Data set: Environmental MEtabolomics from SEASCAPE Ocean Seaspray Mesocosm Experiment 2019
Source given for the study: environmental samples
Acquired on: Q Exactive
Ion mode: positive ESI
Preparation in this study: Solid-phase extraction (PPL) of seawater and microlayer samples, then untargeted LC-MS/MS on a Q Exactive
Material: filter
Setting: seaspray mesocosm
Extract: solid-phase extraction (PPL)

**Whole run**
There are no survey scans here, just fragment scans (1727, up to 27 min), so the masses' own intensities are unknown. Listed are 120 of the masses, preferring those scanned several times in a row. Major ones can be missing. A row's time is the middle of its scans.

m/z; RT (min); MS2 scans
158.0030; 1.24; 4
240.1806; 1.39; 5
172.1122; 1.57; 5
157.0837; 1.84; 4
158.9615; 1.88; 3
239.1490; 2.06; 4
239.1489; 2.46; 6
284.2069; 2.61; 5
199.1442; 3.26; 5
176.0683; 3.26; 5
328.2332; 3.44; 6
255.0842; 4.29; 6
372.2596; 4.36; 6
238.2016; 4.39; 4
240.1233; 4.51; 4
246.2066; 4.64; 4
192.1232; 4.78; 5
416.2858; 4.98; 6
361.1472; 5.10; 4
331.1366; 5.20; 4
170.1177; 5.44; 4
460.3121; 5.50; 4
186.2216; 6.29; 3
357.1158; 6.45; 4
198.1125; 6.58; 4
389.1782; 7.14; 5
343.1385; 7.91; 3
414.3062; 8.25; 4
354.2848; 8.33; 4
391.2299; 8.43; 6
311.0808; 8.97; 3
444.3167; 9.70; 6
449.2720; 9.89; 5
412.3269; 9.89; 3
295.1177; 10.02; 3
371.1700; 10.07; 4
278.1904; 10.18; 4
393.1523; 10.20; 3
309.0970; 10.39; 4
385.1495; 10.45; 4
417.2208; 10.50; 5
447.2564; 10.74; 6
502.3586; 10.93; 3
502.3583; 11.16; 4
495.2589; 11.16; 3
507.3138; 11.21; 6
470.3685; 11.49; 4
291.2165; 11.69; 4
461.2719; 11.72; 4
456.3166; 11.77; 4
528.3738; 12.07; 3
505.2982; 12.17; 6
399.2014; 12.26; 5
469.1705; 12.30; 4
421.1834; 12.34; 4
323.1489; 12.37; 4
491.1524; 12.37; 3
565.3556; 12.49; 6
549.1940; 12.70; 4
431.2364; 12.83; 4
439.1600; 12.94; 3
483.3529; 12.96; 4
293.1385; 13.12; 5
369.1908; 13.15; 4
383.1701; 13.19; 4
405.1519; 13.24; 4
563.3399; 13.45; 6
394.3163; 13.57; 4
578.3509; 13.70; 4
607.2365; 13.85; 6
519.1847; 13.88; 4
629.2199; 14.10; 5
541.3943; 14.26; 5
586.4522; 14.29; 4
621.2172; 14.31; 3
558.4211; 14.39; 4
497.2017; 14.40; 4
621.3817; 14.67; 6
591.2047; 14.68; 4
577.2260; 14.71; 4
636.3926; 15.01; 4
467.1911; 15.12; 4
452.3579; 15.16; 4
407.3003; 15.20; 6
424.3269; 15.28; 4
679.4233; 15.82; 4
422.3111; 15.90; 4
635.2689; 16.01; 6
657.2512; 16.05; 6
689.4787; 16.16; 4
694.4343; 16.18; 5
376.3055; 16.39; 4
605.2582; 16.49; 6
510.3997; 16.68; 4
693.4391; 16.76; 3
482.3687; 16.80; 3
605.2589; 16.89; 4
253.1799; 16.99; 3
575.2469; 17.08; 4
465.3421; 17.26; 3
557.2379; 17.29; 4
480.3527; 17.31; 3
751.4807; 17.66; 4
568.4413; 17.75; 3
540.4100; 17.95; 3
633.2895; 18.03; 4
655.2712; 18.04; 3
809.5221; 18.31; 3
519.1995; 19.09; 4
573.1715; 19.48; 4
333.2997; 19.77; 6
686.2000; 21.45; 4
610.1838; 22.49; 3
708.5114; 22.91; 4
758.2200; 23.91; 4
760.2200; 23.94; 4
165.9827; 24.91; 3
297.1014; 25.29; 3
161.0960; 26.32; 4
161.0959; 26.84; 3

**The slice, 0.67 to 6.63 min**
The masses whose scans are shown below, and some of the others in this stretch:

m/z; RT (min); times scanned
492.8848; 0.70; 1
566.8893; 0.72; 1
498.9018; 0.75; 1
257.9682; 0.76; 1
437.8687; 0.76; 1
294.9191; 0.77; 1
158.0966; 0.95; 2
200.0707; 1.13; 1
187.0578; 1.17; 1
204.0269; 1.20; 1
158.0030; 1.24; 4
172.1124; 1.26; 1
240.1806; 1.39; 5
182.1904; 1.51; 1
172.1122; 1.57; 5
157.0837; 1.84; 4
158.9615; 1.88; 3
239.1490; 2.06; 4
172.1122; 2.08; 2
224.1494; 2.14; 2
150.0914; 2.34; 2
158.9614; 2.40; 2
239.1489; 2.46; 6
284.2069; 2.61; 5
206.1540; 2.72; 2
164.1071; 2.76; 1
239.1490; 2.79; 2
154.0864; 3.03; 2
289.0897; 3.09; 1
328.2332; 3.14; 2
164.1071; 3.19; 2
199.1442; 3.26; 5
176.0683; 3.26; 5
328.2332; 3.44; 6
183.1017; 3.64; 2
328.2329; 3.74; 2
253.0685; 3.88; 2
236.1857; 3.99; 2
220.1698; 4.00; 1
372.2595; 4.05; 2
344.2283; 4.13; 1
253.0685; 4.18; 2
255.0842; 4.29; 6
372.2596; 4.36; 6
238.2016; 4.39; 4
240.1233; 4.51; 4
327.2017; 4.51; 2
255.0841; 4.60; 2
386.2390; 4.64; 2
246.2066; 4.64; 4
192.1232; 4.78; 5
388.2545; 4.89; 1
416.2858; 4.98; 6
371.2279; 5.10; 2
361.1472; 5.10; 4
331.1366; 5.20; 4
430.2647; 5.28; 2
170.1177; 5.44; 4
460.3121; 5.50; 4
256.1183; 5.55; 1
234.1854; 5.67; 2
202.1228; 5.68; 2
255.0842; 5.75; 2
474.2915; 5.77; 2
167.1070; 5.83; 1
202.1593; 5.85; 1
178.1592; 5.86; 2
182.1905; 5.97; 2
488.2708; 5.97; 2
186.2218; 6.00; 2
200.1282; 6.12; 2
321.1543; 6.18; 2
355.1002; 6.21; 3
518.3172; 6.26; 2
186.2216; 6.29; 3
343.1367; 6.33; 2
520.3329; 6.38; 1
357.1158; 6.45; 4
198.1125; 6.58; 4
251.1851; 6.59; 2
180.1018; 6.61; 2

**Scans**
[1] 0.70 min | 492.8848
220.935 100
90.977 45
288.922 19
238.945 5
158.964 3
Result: Reads as inorganic or metal-containing ion.

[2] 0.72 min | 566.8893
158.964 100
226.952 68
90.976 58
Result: Reads as salt cluster ion.

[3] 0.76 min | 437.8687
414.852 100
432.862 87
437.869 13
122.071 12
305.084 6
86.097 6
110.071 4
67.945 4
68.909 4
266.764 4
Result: Reads as inorganic or metal-containing ion.

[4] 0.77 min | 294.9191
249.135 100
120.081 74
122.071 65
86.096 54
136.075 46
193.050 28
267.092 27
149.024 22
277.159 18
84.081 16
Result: Small ions: 86.096 C5H12N+, 84.081 C5H10N+.

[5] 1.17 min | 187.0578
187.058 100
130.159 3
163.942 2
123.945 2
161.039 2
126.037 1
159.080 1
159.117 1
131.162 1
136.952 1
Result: Reads as inorganic or metal-containing ion. This scan alone may not settle the call.

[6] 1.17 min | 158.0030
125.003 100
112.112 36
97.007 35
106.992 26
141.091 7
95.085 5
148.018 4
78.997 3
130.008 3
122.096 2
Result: Unassigned.

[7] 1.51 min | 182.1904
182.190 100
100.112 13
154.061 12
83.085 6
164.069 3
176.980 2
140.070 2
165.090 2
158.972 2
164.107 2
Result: Ion formula C12H24N+; adduct and structure open.

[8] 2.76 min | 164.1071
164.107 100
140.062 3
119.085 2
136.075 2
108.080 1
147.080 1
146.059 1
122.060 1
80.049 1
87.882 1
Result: Likely formula C10H13NO ([M+H]+, ion C10H14NO+).
Peaks: 80.049 C5H6N+ loss of C5H8O | 108.080 C7H10N+ loss of C3H4O | 119.085 C9H11+ loss of CH3NO | 122.060 C7H8NO+ loss of C3H6 | 136.075 C8H10NO+ loss of C2H4 | 147.080 C10H11O+ loss of NH3 | 164.107 C10H14NO+ precursor

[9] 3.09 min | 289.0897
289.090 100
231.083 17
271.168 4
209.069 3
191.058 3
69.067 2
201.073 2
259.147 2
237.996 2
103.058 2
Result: Ion formula probably C10H18NaO8+. This scan alone may not settle the call.

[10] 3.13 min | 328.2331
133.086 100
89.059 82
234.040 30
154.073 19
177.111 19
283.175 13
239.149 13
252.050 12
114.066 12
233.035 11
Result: Tentatively CCOCCOCCOCCOCCOCCOCCO (C14H30O7, [M+NH4]+). Likely class: Organooxygen compounds.
Peaks: 89.059 C4H9O2+ | 133.086 C6H13O3+ | 177.111 C8H17O4+ | 239.149 C10H23O6+ loss of C4H11NO | 283.175 C12H27O7+ loss of C2H7N
Candidates for C14H30O7 [M+NH4]+, with the chance of each: CCOCCOCCOCCOCCOCCOCCO 0.55 | none of these 0.45

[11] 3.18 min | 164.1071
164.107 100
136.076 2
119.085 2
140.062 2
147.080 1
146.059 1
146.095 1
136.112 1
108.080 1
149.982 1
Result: Likely formula C10H13NO ([M+H]+, ion C10H14NO+).
Peaks: 108.080 C7H10N+ loss of C3H4O | 119.085 C9H11+ loss of CH3NO | 136.076 C8H10NO+ loss of C2H4 | 136.112 C9H14N+ loss of CO | 146.095 C10H12N+ loss of H2O | 147.080 C10H11O+ loss of NH3 | 164.107 C10H14NO+ precursor

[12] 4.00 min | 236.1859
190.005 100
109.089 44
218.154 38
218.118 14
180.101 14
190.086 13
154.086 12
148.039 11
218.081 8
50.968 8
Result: Unknown.

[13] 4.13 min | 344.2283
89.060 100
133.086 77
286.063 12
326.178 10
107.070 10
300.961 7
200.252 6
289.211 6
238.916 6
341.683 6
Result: [M+NH4]+ of C14H30O8, probably heptaethylene glycol, OCCOCCOCCOCCOCCOCCOCCO. Likely class: Organooxygen compounds. This scan alone may not settle the call.
Peaks: 89.060 C4H9O2+ (piece *CCOCCO) | 107.070 C4H11O3+ (piece *OCCOCCO) | 133.086 C6H13O3+ (piece *CCOCCOCCO)
Candidates for C14H30O8 [M+NH4]+, with the chance of each: heptaethylene glycol, OCCOCCOCCOCCOCCOCCOCCO 0.89 | none of these 0.11

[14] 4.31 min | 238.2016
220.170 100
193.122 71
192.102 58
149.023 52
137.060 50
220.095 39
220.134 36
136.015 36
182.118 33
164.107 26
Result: No annotation.

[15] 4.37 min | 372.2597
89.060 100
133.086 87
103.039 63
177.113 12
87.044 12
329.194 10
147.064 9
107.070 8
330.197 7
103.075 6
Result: Likely formula C16H34O8 ([M+NH4]+, ion C16H38NO8+).
Peaks: 87.044 C4H7O2+ | 89.060 C4H9O2+ | 103.039 C4H7O3+ | 103.075 C5H11O2+ | 107.070 C4H11O3+ | 133.086 C6H13O3+ | 177.113 C8H17O4+
Candidates for C16H34O8 [M+NH4]+, with the chance of each: CCOCCOCCOCCOCCOCCOCCOCCO 0.13 | none of these 0.87

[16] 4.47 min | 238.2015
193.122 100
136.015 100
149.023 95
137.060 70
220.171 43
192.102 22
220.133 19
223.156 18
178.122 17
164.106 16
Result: No confident match or formula.

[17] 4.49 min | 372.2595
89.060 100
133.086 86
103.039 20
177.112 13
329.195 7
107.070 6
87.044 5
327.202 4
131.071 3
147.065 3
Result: Likely formula C16H34O8 ([M+NH4]+, ion C16H38NO8+). Likely class: Organooxygen compounds.
Peaks: 87.044 C4H7O2+ | 89.060 C4H9O2+ | 103.039 C4H7O3+ | 107.070 C4H11O3+ | 133.086 C6H13O3+ | 177.112 C8H17O4+

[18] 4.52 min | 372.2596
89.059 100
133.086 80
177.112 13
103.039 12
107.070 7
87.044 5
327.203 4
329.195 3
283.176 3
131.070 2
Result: Likely formula C16H34O8 ([M+NH4]+, ion C16H38NO8+). Likely class: Organooxygen compounds.
Peaks: 87.044 C4H7O2+ | 89.059 C4H9O2+ | 103.039 C4H7O3+ | 107.070 C4H11O3+ | 133.086 C6H13O3+ | 177.112 C8H17O4+

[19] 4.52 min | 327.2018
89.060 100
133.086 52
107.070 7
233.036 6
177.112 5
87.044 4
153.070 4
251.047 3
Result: Tentatively heptaethylene glycol, OCCOCCOCCOCCOCCOCCOCCO (C14H30O8, [M+H]+). Likely class: Organooxygen compounds.
Peaks: 89.060 C4H9O2+ | 107.070 C4H11O3+ | 133.086 C6H13O3+ | 177.112 C8H17O4+
Candidates for C14H30O8 [M+H]+, with the chance of each: heptaethylene glycol, OCCOCCOCCOCCOCCOCCOCCO 0.57 | none of these 0.43

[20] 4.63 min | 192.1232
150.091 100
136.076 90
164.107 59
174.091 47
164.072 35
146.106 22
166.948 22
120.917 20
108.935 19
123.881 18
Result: Ion formula probably C8H18NO4+. This scan alone may not settle the call.

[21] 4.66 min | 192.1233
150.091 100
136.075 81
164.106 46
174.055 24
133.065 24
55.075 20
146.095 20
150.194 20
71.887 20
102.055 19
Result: Ion formula probably C8H18NO4+. This scan alone may not settle the call.

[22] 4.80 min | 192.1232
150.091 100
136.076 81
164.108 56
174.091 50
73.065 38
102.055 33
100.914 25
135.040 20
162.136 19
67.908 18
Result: Ion formula probably C8H18NO4+. This scan alone may not settle the call.

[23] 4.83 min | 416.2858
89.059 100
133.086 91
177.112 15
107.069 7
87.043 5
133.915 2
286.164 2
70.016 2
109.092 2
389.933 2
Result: Likely formula C18H38O9 ([M+NH4]+, ion C18H42NO9+). Likely class: Organooxygen compounds.
Peaks: 87.043 C4H7O2+ | 89.059 C4H9O2+ | 107.069 C4H11O3+ | 133.086 C6H13O3+ | 177.112 C8H17O4+
Candidates for C18H38O9 [M+NH4]+, with the chance of each: 3,6,9,12,15,18,21,24-octaoxahexacosan-1-ol, CCOCCOCCOCCOCCOCCOCCOCCOCCO 0.41 | none of these 0.59

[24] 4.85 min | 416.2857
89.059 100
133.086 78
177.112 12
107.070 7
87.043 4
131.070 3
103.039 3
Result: Likely formula C18H38O9 ([M+NH4]+, ion C18H42NO9+). Likely class: Organooxygen compounds.
Peaks: 89.059 C4H9O2+ | 107.070 C4H11O3+ | 133.086 C6H13O3+ | 177.112 C8H17O4+
Candidates for C18H38O9 [M+NH4]+, with the chance of each: 3,6,9,12,15,18,21,24-octaoxahexacosan-1-ol, CCOCCOCCOCCOCCOCCOCCOCCOCCO 0.41 | none of these 0.59

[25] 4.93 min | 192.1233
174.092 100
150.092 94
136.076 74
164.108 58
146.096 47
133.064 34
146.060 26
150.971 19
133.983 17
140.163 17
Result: Ion formula probably C8H18NO4+. This scan alone may not settle the call.

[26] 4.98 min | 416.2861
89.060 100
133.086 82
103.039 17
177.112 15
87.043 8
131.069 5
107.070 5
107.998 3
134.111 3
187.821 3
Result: Likely formula C18H38O9 ([M+NH4]+, ion C18H42NO9+). Likely class: Organooxygen compounds.
Peaks: 87.043 C4H7O2+ | 89.060 C4H9O2+ | 103.039 C4H7O3+ | 107.070 C4H11O3+ | 131.069 C6H11O3+ | 133.086 C6H13O3+ | 177.112 C8H17O4+
Candidates for C18H38O9 [M+NH4]+, with the chance of each: 3,6,9,12,15,18,21,24-octaoxahexacosan-1-ol, CCOCCOCCOCCOCCOCCOCCOCCOCCO 0.41 | none of these 0.59

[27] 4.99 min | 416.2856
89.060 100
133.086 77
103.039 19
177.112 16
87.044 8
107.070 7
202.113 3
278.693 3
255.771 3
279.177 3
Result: Likely formula C18H38O9 ([M+NH4]+, ion C18H42NO9+). Likely class: Organooxygen compounds.
Peaks: 87.044 C4H7O2+ | 89.060 C4H9O2+ | 103.039 C4H7O3+ | 107.070 C4H11O3+ | 133.086 C6H13O3+ | 177.112 C8H17O4+
Candidates for C18H38O9 [M+NH4]+, with the chance of each: 3,6,9,12,15,18,21,24-octaoxahexacosan-1-ol, CCOCCOCCOCCOCCOCCOCCOCCOCCO 0.41 | none of these 0.59

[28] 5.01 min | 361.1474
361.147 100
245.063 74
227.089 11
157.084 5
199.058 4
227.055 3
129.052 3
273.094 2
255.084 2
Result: Likely formula C14H26O9 ([M+Na]+, ion C14H26NaO9+).
Peaks: 157.084 C6H14NaO3+ | 199.058 C7H12NaO5+ | 227.089 C9H16NaO5+ | 245.063 C8H14NaO7+ | 361.147 C14H26NaO9+ precursor

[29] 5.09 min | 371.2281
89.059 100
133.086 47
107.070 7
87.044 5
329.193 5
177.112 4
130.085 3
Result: [M+H]+ of C16H34O9, probably Octaethylene glycol, OCCOCCOCCOCCOCCOCCOCCOCCO. Likely class: Organooxygen compounds.
Peaks: 87.044 C4H7O2+ | 89.059 C4H9O2+ (piece *CCOCCO) | 107.070 C4H11O3+ (piece *OCCOCCO) | 133.086 C6H13O3+ (piece *CCOCCOCCO)
Candidates for C16H34O9 [M+H]+, with the chance of each: Octaethylene glycol, OCCOCCOCCOCCOCCOCCOCCOCCO 0.78 | none of these 0.22

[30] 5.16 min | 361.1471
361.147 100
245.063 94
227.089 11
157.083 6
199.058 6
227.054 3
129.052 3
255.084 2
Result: Likely formula C14H26O9 ([M+Na]+, ion C14H26NaO9+).
Peaks: 157.083 C6H14NaO3+ | 199.058 C7H12NaO5+ | 227.089 C9H16NaO5+ | 245.063 C8H14NaO7+ | 361.147 C14H26NaO9+ precursor

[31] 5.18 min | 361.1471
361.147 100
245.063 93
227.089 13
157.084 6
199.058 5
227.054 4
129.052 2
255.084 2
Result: Likely formula C14H26O9 ([M+Na]+, ion C14H26NaO9+).
Peaks: 157.084 C6H14NaO3+ | 199.058 C7H12NaO5+ | 227.089 C9H16NaO5+ | 245.063 C8H14NaO7+ | 361.147 C14H26NaO9+ precursor

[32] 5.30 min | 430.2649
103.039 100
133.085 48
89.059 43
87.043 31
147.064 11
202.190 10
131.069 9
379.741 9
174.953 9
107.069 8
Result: Small ions: 103.039 C4H7O3+, 89.059 C4H9O2+.

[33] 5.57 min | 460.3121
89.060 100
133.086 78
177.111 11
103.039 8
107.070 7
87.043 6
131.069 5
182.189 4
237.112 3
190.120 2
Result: Tentatively PEG-10EO, CCOCCOCCOCCOCCOCCOCCOCCOCCOCCO (C20H42O10, [M+NH4]+). Likely class: Organooxygen compounds.
Peaks: 87.043 C4H7O2+ | 89.060 C4H9O2+ | 103.039 C4H7O3+ | 107.070 C4H11O3+ | 131.069 C6H11O3+ | 133.086 C6H13O3+ | 177.111 C8H17O4+
Candidates for C20H42O10 [M+NH4]+, with the chance of each: PEG-10EO, CCOCCOCCOCCOCCOCCOCCOCCOCCOCCO 0.52 | none of these 0.48

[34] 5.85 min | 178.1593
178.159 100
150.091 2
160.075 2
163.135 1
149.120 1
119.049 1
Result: Likely formula C12H19N ([M+H]+, ion C12H20N+).

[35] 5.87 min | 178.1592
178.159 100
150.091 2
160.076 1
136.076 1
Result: Ion formula probably C12H20N+. This scan alone may not settle the call.

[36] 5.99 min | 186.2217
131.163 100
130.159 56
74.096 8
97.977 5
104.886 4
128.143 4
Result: Ion formula C12H28N+; adduct and structure open. Some main peaks are unassigned, so the spectrum may be mixed.

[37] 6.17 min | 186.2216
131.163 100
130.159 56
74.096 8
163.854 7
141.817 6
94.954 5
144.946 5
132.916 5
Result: Ion formula C12H28N+; adduct and structure open. Some main peaks are unassigned, so the spectrum may be mixed.

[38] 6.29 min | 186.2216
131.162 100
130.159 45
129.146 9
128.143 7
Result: Ion formula C12H28N+; adduct and structure open. Some main peaks are unassigned, so the spectrum may be mixed.

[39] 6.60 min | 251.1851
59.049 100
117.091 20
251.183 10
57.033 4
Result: Tentatively Tetrapropylene glycol, CC(O)COC(C)COC(C)COC(C)CO (C12H26O5, [M+H]+). Likely class: Organooxygen compounds.
Peaks: 59.049 C3H7O+ | 117.091 C6H13O2+ | 251.183 C12H27O5+ precursor
Candidates for C12H26O5 [M+H]+, with the chance of each: Tetrapropylene glycol, CC(O)COC(C)COC(C)COC(C)CO 0.53 | CC(O)COCC(C)OC(C)COCC(C)O 0.07 | 1-[2-[2-(2-hydroxypropoxy)propoxy]propoxy]propan-2-ol, CC(O)COCC(C)OCC(C)OCC(C)O 0.06 | 3-[3-[3-(3-hydroxypropoxy)propoxy]propoxy]propan-1-ol, OCCCOCCCOCCCOCCCO 0.04 | none of these 0.30

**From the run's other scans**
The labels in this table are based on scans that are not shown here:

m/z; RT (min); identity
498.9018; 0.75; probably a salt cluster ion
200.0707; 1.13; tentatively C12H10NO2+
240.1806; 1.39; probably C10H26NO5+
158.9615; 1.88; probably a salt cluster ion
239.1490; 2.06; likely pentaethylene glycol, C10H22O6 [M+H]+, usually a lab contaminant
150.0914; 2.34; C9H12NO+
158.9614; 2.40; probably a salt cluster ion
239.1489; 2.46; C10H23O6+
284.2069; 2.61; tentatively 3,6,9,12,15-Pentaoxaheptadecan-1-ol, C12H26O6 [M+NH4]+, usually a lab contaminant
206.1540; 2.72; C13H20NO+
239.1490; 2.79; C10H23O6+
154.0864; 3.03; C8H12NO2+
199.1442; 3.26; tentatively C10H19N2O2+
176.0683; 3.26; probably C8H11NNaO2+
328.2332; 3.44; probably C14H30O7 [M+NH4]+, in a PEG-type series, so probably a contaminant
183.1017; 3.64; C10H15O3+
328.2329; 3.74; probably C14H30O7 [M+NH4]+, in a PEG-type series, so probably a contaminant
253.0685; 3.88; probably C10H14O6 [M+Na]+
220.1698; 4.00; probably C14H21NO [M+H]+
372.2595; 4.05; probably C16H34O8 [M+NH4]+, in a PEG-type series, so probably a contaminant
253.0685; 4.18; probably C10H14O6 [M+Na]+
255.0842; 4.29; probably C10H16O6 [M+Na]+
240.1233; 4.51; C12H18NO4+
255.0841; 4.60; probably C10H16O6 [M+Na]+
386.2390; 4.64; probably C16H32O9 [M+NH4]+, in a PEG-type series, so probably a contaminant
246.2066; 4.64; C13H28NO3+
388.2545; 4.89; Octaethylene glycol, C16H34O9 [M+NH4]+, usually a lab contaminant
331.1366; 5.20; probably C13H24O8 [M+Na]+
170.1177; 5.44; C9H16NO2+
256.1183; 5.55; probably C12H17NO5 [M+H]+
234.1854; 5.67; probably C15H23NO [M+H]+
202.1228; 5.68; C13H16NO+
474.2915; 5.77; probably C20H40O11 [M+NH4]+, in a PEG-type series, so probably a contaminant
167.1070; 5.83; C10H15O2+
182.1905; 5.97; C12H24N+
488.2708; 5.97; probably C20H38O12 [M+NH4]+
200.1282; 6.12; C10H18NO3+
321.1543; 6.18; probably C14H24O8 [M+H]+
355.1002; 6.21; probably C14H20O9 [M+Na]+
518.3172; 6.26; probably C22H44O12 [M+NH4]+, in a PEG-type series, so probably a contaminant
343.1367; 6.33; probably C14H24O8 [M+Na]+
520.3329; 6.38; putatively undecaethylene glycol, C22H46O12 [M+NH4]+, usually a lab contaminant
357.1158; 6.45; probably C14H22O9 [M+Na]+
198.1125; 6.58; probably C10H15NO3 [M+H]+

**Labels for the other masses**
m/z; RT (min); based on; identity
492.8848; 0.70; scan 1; probably an inorganic or metal-containing ion
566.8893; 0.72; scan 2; probably a salt cluster ion
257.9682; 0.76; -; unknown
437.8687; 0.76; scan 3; probably an inorganic or metal-containing ion
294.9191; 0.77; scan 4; unknown
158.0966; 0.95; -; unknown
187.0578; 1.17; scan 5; probably an inorganic or metal-containing ion
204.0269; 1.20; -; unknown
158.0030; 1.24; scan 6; unknown
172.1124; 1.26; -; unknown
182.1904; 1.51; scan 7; probably C12H24N+
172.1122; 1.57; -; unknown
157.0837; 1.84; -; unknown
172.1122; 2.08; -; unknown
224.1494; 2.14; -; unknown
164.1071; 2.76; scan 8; probably C10H13NO [M+H]+
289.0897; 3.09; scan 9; tentatively C10H18NaO8+
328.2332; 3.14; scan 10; tentatively CCOCCOCCOCCOCCOCCOCCO, C14H30O7 [M+NH4]+, usually a lab contaminant
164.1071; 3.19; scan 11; probably C10H13NO [M+H]+
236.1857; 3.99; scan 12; unknown
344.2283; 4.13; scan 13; likely heptaethylene glycol, C14H30O8 [M+NH4]+, usually a lab contaminant
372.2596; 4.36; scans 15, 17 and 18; probably C16H34O8 [M+NH4]+, in a PEG-type series, so probably a contaminant
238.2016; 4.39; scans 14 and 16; unknown
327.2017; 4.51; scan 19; tentatively heptaethylene glycol, C14H30O8 [M+H]+, usually a lab contaminant
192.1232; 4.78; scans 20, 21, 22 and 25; tentatively C8H18NO4+
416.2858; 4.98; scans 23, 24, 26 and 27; probably C18H38O9 [M+NH4]+, in a PEG-type series, so probably a contaminant
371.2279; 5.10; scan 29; likely Octaethylene glycol, C16H34O9 [M+H]+, usually a lab contaminant
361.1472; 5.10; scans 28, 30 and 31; probably C14H26O9 [M+Na]+
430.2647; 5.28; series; probably an ethoxylated polymer, in a series 44.026 Da apart in neutral mass
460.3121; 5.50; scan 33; tentatively PEG-10EO, C20H42O10 [M+NH4]+, usually a lab contaminant
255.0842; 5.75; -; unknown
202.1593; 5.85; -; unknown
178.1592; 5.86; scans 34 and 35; probably C12H19N [M+H]+
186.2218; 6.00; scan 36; probably C12H28N+ (the spectrum may be mixed)
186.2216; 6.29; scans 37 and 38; probably C12H28N+ (the spectrum may be mixed)
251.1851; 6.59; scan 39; tentatively Tetrapropylene glycol, C12H26O5 [M+H]+, usually a lab contaminant
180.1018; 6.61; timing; probably [M+H-H2O]+ of the molecule that gives 198.1125 (C10H15NO3)

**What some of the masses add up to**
- At 6.58 min, 2 masses probably come from one molecule, C10H15NO3: 198.1125 [M+H]+ and 180.1018 [M+H-H2O]+.